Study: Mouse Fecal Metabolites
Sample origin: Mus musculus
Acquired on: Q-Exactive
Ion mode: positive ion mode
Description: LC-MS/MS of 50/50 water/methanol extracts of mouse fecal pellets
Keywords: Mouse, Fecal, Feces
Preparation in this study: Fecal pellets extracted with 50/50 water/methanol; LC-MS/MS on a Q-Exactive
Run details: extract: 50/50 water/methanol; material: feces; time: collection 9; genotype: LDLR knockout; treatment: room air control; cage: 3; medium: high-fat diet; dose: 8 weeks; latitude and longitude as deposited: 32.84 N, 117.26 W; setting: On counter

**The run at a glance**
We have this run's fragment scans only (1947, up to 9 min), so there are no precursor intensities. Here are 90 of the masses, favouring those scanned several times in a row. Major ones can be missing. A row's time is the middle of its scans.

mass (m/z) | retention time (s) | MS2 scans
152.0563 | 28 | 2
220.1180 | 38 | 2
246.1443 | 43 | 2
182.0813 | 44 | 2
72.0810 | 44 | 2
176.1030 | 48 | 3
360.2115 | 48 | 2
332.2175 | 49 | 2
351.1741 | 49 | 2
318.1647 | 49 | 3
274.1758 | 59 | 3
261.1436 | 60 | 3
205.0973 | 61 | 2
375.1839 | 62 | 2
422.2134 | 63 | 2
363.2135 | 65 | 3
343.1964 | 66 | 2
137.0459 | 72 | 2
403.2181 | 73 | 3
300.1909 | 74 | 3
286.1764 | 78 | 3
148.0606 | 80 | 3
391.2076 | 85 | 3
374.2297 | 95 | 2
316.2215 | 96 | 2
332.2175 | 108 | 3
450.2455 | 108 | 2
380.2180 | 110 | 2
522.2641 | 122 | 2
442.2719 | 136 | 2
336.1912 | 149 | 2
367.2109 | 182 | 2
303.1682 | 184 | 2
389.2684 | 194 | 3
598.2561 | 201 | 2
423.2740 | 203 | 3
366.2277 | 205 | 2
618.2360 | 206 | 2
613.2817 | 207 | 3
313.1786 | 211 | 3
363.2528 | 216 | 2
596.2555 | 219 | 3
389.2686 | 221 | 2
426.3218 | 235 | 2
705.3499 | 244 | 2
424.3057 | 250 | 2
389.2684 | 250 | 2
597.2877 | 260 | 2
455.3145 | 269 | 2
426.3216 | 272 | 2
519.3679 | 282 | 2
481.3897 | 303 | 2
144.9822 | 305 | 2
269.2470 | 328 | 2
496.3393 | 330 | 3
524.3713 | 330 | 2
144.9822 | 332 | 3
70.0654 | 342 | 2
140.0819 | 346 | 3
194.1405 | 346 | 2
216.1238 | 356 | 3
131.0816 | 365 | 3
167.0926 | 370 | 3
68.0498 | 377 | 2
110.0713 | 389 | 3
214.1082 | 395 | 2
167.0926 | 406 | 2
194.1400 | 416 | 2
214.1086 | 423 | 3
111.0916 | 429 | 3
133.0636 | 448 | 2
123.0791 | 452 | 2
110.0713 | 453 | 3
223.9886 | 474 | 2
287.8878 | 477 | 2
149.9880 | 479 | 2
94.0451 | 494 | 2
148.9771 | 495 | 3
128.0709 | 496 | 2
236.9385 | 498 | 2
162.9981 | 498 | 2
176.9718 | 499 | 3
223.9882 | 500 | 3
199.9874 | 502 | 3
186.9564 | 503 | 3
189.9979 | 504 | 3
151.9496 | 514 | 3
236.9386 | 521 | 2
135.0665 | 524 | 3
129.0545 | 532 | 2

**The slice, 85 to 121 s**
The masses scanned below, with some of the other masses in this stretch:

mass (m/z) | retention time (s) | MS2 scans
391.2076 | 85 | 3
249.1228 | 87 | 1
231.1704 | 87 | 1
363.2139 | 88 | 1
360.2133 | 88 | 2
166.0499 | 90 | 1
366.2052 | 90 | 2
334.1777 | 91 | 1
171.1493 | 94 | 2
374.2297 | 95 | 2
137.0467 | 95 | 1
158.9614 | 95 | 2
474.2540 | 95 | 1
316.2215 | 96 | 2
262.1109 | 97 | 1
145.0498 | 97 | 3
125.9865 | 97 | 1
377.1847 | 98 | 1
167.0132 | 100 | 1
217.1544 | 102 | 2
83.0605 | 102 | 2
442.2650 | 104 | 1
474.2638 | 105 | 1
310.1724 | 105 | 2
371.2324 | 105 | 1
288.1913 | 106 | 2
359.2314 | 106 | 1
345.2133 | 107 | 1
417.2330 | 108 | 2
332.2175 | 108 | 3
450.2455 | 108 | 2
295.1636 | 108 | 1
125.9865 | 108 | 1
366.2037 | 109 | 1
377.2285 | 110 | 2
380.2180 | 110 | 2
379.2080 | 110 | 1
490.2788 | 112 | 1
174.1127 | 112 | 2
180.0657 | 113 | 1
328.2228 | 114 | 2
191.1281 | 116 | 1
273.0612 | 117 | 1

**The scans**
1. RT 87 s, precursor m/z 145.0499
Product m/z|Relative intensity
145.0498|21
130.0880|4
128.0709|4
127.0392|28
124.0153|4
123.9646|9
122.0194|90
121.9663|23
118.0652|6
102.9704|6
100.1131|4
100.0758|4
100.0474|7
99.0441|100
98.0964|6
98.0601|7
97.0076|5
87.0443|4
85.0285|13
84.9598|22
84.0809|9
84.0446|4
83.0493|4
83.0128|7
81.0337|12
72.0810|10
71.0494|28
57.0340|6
Best ion formula, uncertain: C6H9O4+.
Annotated peaks:
  57.0340: C3H5O+ (loss of C3H4O3)
  71.0494: C4H7O+ (loss of C2H2O3)
  81.0337: C5H5O+ (loss of CH2O2 + H2O)
  83.0128: C4H3O2+ (loss of C2H6O2)
  85.0285: C4H5O2+ (loss of C2H4O2)
  99.0441: C5H7O2+ (loss of CH2O2)
  127.0392: C6H7O3+ (loss of H2O)
  145.0498: C6H9O4+ precursor

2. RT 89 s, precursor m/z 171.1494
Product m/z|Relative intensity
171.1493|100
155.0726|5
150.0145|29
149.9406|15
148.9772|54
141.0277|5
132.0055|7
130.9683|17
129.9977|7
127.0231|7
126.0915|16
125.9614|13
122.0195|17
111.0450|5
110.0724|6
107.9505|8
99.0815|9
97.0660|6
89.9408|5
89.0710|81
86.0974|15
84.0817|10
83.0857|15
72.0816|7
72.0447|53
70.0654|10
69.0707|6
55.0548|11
[M+H]+ of C9H18N2O; a weak lead is 3-Cyclohexyl-1,1-dimethylurea, CN(C)C(=O)NC1CCCCC1 or something close to it.
Structure candidates for C9H18N2O [M+H]+, most likely first:
  3-Cyclohexyl-1,1-dimethylurea, CN(C)C(=O)NC1CCCCC1 42%
  something else 58%
Annotated peaks:
  55.0548: C4H7+ (loss of C5H12N2O)
  69.0707: C5H9+ (loss of C4H10N2O)
  70.0654: C4H8N+ (loss of C5H11NO)
  72.0447: C3H6NO+ (loss of C6H13N)
  72.0816: C4H10N+ (loss of C5H9NO)
  83.0857: C6H11+ (loss of C3H8N2O)
  84.0817: C5H10N+ (loss of C4H9NO)
  86.0974: C5H12N+ (loss of C4H7NO)
  89.0710: C3H9N2O+ (loss of C6H10)
  97.0660: C6H9O+ (loss of C3H10N2)
  99.0815: C6H11O+ (loss of C3H8N2)
  126.0915: C7H12NO+ (loss of C2H7N)
  171.1493: C9H19N2O+ precursor

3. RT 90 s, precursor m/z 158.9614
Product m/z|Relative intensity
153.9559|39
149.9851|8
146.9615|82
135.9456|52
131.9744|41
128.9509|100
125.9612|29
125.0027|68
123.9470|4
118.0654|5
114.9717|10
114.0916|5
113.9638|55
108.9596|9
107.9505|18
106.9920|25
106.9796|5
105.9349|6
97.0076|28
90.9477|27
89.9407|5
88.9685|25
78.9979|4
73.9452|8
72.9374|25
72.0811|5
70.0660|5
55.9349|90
Likely salt cluster ion.

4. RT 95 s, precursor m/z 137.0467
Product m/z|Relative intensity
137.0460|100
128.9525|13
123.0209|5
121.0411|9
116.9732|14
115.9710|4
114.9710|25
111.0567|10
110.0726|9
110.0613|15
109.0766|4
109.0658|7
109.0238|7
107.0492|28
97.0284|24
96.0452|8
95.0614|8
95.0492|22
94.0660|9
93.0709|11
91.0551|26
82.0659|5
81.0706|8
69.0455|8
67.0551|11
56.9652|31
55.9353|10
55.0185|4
Best ion formula, uncertain: C5H5N4O+. This scan alone may not settle the call.

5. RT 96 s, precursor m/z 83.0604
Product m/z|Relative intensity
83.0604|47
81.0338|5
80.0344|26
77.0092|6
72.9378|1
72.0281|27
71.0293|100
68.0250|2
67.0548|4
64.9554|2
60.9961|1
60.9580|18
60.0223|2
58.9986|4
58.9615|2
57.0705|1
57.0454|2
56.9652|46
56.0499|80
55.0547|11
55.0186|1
Best ion formula, uncertain: C4H7N2+. The call may need more than this one scan. Much of the strong signal is not assigned to this ion.

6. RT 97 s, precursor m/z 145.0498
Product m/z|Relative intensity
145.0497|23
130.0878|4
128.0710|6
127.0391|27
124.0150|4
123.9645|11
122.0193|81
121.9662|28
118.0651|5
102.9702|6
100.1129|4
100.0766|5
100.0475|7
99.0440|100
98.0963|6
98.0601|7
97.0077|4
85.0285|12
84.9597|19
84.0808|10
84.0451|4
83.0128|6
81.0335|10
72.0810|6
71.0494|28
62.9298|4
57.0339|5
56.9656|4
Best ion formula, uncertain: C6H9O4+.
Annotated peaks:
  57.0339: C3H5O+ (loss of C3H4O3)
  71.0494: C4H7O+ (loss of C2H2O3)
  81.0335: C5H5O+ (loss of CH2O2 + H2O)
  83.0128: C4H3O2+ (loss of C2H6O2)
  85.0285: C4H5O2+ (loss of C2H4O2)
  99.0440: C5H7O2+ (loss of CH2O2)
  127.0391: C6H7O3+ (loss of H2O)
  145.0497: C6H9O4+ precursor

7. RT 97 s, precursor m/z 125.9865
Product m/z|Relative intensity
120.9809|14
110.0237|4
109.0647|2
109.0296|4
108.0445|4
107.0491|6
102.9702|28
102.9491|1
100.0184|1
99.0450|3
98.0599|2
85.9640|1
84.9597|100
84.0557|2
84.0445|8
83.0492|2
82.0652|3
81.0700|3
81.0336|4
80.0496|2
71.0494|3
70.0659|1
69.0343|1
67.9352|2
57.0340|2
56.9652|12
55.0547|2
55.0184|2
Reads as calcium adduct ion (CaC3H4NO2+).

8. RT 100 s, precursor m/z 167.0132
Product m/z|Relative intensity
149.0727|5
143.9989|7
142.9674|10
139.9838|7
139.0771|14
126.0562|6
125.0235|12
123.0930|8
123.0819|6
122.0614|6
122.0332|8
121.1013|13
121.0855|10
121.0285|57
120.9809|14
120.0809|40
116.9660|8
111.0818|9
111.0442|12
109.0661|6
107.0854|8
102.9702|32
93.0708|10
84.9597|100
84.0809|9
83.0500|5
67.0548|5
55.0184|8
Reads as calcium adduct ion (CaC5H7N2O2+). This scan alone may not settle the call.

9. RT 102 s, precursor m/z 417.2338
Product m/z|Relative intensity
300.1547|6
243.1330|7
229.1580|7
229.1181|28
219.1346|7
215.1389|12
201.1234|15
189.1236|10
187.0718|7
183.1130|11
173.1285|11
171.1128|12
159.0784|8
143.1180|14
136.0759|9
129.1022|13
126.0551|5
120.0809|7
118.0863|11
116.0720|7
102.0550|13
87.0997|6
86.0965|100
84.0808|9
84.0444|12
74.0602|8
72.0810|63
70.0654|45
Likely formula C18H32N4O7 ([M+H]+, ion C18H33N4O7+). This scan alone may not settle the call.
Annotated peaks:
  70.0654: C4H8N+
  72.0810: C4H10N+
  74.0602: C3H8NO+
  84.0444: C4H6NO+
  84.0808: C5H10N+
  86.0965: C5H12N+
  102.0550: C4H8NO2+
  118.0863: C5H12NO2+
  120.0809: C8H10N+
  126.0551: C6H8NO2+
  129.1022: C6H13N2O+
  136.0759: C8H10NO+
  143.1180: C7H15N2O+
  171.1128: C8H15N2O2+
  173.1285: C8H17N2O2+
  183.1130: C9H15N2O2+
  187.0718: C7H11N2O4+
  189.1236: C8H17N2O3+
  201.1234: C9H17N2O3+
  215.1389: C10H19N2O3+
  219.1346: C9H19N2O4+ (loss of C9H14N2O3)
  229.1181: C10H17N2O4+ (loss of C8H16N2O3)
  229.1580: C16H21O+
  243.1330: C11H19N2O4+ (loss of C7H14N2O3)
  300.1547: C13H22N3O5+ (loss of C5H11NO2)

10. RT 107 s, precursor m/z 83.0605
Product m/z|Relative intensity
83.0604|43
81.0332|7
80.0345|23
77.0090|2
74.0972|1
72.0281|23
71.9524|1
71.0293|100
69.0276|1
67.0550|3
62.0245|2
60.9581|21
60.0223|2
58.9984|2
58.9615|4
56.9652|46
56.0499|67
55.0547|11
Best ion formula, uncertain: C4H7N2+. The call may need more than this one scan. Much of the strong signal is not assigned to this ion.

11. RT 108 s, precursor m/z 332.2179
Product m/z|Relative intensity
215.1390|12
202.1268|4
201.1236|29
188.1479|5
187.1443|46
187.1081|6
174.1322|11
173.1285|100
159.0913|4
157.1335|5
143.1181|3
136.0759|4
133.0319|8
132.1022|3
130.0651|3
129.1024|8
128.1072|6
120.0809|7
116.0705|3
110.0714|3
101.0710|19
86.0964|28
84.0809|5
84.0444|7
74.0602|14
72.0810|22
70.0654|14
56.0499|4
Likely formula C15H29N3O5 ([M+H]+, ion C15H30N3O5+).
Structure candidates for C15H29N3O5 [M+H]+, most likely first:
  Thr-Val-Leu, CC(C)CC(NC(=O)C(NC(=O)C(N)C(C)O)C(C)C)C(=O)O 20%
  Thr-Val-Ile, CCC(C)C(NC(=O)C(NC(=O)C(N)C(C)O)C(C)C)C(=O)O 14%
  something else 66%
Annotated peaks:
  56.0499: C3H6N+
  70.0654: C4H8N+
  72.0810: C4H10N+
  74.0602: C3H8NO+
  84.0444: C4H6NO+
  84.0809: C5H10N+
  86.0964: C5H12N+
  101.0710: C4H9N2O+
  120.0809: C8H10N+
  128.1072: C7H14NO+
  129.1024: C6H13N2O+
  136.0759: C8H10NO+
  157.1335: C8H17N2O+ (loss of C7H13NO4)
  173.1285: C8H17N2O2+ (loss of C7H13NO3)
  187.1081: C8H15N2O3+ (loss of C7H15NO2)
  187.1443: C9H19N2O2+ (loss of C6H11NO3)
  201.1236: C9H17N2O3+ (loss of C6H13NO2)
  215.1390: C10H19N2O3+ (loss of C5H11NO2)

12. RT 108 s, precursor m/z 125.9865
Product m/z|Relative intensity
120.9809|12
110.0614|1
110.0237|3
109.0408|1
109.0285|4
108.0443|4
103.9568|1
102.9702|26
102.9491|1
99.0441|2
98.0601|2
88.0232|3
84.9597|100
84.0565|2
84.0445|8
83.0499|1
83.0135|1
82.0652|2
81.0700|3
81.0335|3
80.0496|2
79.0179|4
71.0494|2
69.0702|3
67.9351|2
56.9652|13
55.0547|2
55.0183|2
Reads as calcium adduct ion (CaC3H4NO2+).

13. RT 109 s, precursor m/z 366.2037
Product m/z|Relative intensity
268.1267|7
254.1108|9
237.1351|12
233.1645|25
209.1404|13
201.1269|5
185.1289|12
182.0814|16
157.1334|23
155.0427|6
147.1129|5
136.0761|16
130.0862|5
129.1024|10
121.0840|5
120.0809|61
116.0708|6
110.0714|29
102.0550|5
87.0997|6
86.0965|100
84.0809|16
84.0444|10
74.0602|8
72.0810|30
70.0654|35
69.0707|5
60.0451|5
[M+H]+ of C18H27N3O5; a weak lead is Leu-Ala-Tyr, CC(C)CC(N)C(=O)NC(C)C(=O)NC(Cc1ccc(O)cc1)C(=O)O or something close to it. This scan alone may not settle the call.
Annotated peaks:
  60.0451: C2H6NO+
  69.0707: C5H9+
  70.0654: C4H8N+
  72.0810: C4H10N+
  74.0602: C3H8NO+
  84.0444: C4H6NO+
  84.0809: C5H10N+
  86.0965: C5H12N+
  102.0550: C4H8NO2+
  110.0714: C5H8N3+
  116.0708: C5H10NO2+
  120.0809: C8H10N+
  129.1024: C6H13N2O+
  130.0862: C6H12NO2+
  136.0761: C8H10NO+
  147.1129: C6H15N2O2+
  157.1334: C8H17N2O+
  182.0814: C9H12NO3+ (loss of C9H16N2O2)
  185.1289: C9H17N2O2+ (loss of C9H11NO3)
  201.1269: C14H17O+ (loss of C4H11N3O4)
  209.1404: C12H19NO2+•
  233.1645: C14H21N2O+ (loss of C4H7NO4)
  237.1351: C13H19NO3+•

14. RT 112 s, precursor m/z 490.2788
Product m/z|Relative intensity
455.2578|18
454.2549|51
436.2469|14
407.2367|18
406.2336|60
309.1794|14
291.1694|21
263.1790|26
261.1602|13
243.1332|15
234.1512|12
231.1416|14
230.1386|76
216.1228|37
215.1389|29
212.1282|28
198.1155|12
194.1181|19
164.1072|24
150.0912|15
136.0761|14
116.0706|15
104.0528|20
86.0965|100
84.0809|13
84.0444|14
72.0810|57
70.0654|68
Losses from the precursor: 3 H2O to 436.2469. By mass alone: 116.0706 C5H10NO2+, 86.0965 C5H12N+, 84.0809 C5H10N+, 84.0444 C4H6NO+, 72.0810 C4H10N+, 70.0654 C4H8N+.

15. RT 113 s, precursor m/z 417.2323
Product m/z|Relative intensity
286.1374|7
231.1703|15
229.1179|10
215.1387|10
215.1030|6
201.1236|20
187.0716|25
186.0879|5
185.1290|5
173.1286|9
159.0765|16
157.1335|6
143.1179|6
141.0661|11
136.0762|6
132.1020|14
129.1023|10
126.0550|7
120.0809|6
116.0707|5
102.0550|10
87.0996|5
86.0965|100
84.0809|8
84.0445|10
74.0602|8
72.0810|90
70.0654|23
Likely formula C18H32N4O7 ([M+H]+, ion C18H33N4O7+). This scan alone may not settle the call.
Annotated peaks:
  70.0654: C4H8N+
  72.0810: C4H10N+
  74.0602: C3H8NO+
  84.0445: C4H6NO+
  84.0809: C5H10N+
  86.0965: C5H12N+
  102.0550: C4H8NO2+
  116.0707: C5H10NO2+
  120.0809: C8H10N+
  126.0550: C6H8NO2+
  129.1023: C6H13N2O+
  132.1020: C6H14NO2+
  136.0762: C8H10NO+
  141.0661: C6H9N2O2+
  143.1179: C7H15N2O+
  157.1335: C8H17N2O+
  159.0765: C6H11N2O3+
  173.1286: C8H17N2O2+
  185.1290: C9H17N2O2+
  186.0879: C7H12N3O3+
  187.0716: C7H11N2O4+
  201.1236: C9H17N2O3+
  215.1030: C9H15N2O4+
  215.1387: C10H19N2O3+
  229.1179: C10H17N2O4+ (loss of C8H16N2O3)
  231.1703: C11H23N2O3+ (loss of C7H10N2O4)

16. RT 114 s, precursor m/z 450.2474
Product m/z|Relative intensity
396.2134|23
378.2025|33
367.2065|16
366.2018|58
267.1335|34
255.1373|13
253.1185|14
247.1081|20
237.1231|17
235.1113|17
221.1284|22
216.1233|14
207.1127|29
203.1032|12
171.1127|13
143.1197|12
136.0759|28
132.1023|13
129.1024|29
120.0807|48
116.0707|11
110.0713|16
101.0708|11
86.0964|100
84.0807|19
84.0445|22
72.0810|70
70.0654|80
By mass alone: 120.0807 C8H10N+, 116.0707 C5H10NO2+, 101.0708 C4H9N2O+, 86.0964 C5H12N+, 84.0807 C5H10N+, 84.0445 C4H6NO+, 72.0810 C4H10N+, 70.0654 C4H8N+.

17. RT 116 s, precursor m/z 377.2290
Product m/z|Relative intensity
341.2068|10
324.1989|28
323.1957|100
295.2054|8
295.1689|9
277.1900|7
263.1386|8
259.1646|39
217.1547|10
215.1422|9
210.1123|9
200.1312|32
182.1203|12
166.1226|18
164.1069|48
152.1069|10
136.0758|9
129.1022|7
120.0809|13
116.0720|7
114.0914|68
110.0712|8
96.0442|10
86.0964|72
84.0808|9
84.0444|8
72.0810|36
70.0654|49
Likely formula C17H32N2O7 ([M+H]+, ion C17H33N2O7+). This scan alone may not settle the call.
Annotated peaks:
  70.0654: C4H8N+
  72.0810: C4H10N+
  84.0444: C4H6NO+
  84.0808: C5H10N+
  86.0964: C5H12N+
  96.0442: C5H6NO+
  114.0914: C6H12NO+
  120.0809: C8H10N+
  129.1022: C6H13N2O+
  136.0758: C8H10NO+
  152.1069: C9H14NO+
  164.1069: C10H14NO+
  166.1226: C10H16NO+
  200.1312: C13H16N2+•
  215.1422: C15H19O+
  217.1547: C10H21N2O3+ (loss of C7H12O4)
  259.1646: C12H23N2O4+ (loss of C5H10O3)
  263.1386: C14H19N2O3+
  277.1900: C16H25N2O2+
  323.1957: C17H27N2O4+ (loss of 3 H2O)
  341.2068: C17H29N2O5+ (loss of 2 H2O)

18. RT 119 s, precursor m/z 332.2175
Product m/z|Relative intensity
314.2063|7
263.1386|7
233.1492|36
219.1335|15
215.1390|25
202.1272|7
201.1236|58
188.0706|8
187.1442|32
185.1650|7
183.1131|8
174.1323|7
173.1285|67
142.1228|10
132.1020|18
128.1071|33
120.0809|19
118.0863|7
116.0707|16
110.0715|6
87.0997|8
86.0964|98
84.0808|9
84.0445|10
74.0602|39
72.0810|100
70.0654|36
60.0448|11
Likely formula C15H29N3O5 ([M+H]+, ion C15H30N3O5+).
Structure candidates for C15H29N3O5 [M+H]+, most likely first:
  Leu-Thr-Val, CC(C)CC(N)C(=O)NC(C(=O)NC(C(=O)O)C(C)C)C(C)O 7%
  Val-Thr-Leu, CC(C)CC(NC(=O)C(NC(=O)C(N)C(C)C)C(C)O)C(=O)O 7%
  something else 86%
Annotated peaks:
  60.0448: C2H6NO+
  70.0654: C4H8N+
  72.0810: C4H10N+
  74.0602: C3H8NO+
  84.0445: C4H6NO+
  84.0808: C5H10N+
  86.0964: C5H12N+
  110.0715: C5H8N3+
  116.0707: C5H10NO2+
  118.0863: C5H12NO2+
  120.0809: C8H10N+
  128.1071: C7H14NO+
  132.1020: C6H14NO2+
  142.1228: C8H16NO+ (loss of C7H14N2O4)
  173.1285: C8H17N2O2+ (loss of C7H13NO3)
  183.1131: C9H15N2O2+ (loss of C6H15NO3)
  185.1650: C10H21N2O+ (loss of C5H9NO4)
  187.1442: C9H19N2O2+ (loss of C6H11NO3)
  201.1236: C9H17N2O3+ (loss of C6H13NO2)
  215.1390: C10H19N2O3+ (loss of C5H11NO2)
  219.1335: C9H19N2O4+ (loss of C6H11NO)
  233.1492: C10H21N2O4+ (loss of C5H9NO)
  314.2063: C15H28N3O4+ (loss of H2O)

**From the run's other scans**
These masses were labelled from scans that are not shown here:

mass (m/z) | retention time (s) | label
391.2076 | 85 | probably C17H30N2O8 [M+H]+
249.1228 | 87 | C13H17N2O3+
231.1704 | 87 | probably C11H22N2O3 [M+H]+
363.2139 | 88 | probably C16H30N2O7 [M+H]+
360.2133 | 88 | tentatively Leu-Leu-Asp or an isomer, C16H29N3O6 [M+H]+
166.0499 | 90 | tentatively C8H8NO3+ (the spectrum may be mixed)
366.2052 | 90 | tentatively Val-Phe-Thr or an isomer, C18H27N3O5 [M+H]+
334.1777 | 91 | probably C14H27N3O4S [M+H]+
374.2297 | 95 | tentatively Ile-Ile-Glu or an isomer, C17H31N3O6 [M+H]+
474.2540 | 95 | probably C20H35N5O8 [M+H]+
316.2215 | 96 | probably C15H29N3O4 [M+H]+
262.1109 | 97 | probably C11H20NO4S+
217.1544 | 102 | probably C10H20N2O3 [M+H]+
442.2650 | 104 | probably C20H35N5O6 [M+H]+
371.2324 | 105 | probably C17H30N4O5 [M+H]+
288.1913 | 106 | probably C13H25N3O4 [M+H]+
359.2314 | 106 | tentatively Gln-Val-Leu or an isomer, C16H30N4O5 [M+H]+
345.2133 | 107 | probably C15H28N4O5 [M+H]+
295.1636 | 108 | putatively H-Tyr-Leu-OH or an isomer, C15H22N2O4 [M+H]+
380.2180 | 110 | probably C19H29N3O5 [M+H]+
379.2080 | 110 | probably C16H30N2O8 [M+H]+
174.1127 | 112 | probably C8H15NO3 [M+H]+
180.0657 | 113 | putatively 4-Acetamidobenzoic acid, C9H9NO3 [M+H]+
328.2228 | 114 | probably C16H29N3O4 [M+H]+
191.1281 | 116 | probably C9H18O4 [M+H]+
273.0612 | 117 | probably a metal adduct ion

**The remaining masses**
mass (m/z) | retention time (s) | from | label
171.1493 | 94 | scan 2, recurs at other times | tentatively 3-Cyclohexyl-1,1-dimethylurea or an isomer, C9H18N2O [M+H]+ (perhaps background, or a peak's tail)
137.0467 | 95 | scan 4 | tentatively C5H5N4O+
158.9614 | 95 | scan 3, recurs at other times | probably a salt cluster ion (perhaps background, or a peak's tail)
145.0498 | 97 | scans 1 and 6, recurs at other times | tentatively C6H9O4+ (perhaps background, or a peak's tail)
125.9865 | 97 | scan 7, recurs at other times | probably a calcium adduct ion (perhaps background, or a peak's tail)
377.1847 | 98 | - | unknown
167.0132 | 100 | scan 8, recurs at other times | probably a calcium adduct ion (perhaps background, or a peak's tail)
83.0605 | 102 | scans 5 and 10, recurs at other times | tentatively C4H7N2+ (the spectrum may be mixed) (perhaps background, or a peak's tail)
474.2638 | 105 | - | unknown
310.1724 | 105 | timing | probably [M+Na]+ of the molecule that gives 288.1913 (C13H25N3O4)
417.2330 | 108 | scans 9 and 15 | probably C18H32N4O7 [M+H]+
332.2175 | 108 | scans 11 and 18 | probably C15H29N3O5 [M+H]+
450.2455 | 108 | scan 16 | unknown
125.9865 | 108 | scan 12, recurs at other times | probably a calcium adduct ion (perhaps background, or a peak's tail)
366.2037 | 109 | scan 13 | tentatively Leu-Ala-Tyr or an isomer, C18H27N3O5 [M+H]+
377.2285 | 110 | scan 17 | probably C17H32N2O7 [M+H]+
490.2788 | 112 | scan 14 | unknown

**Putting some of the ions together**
- At 106 s, 2 masses probably come from one molecule, C13H25N3O4: 288.1913 [M+H]+ and 310.1724 [M+Na]+.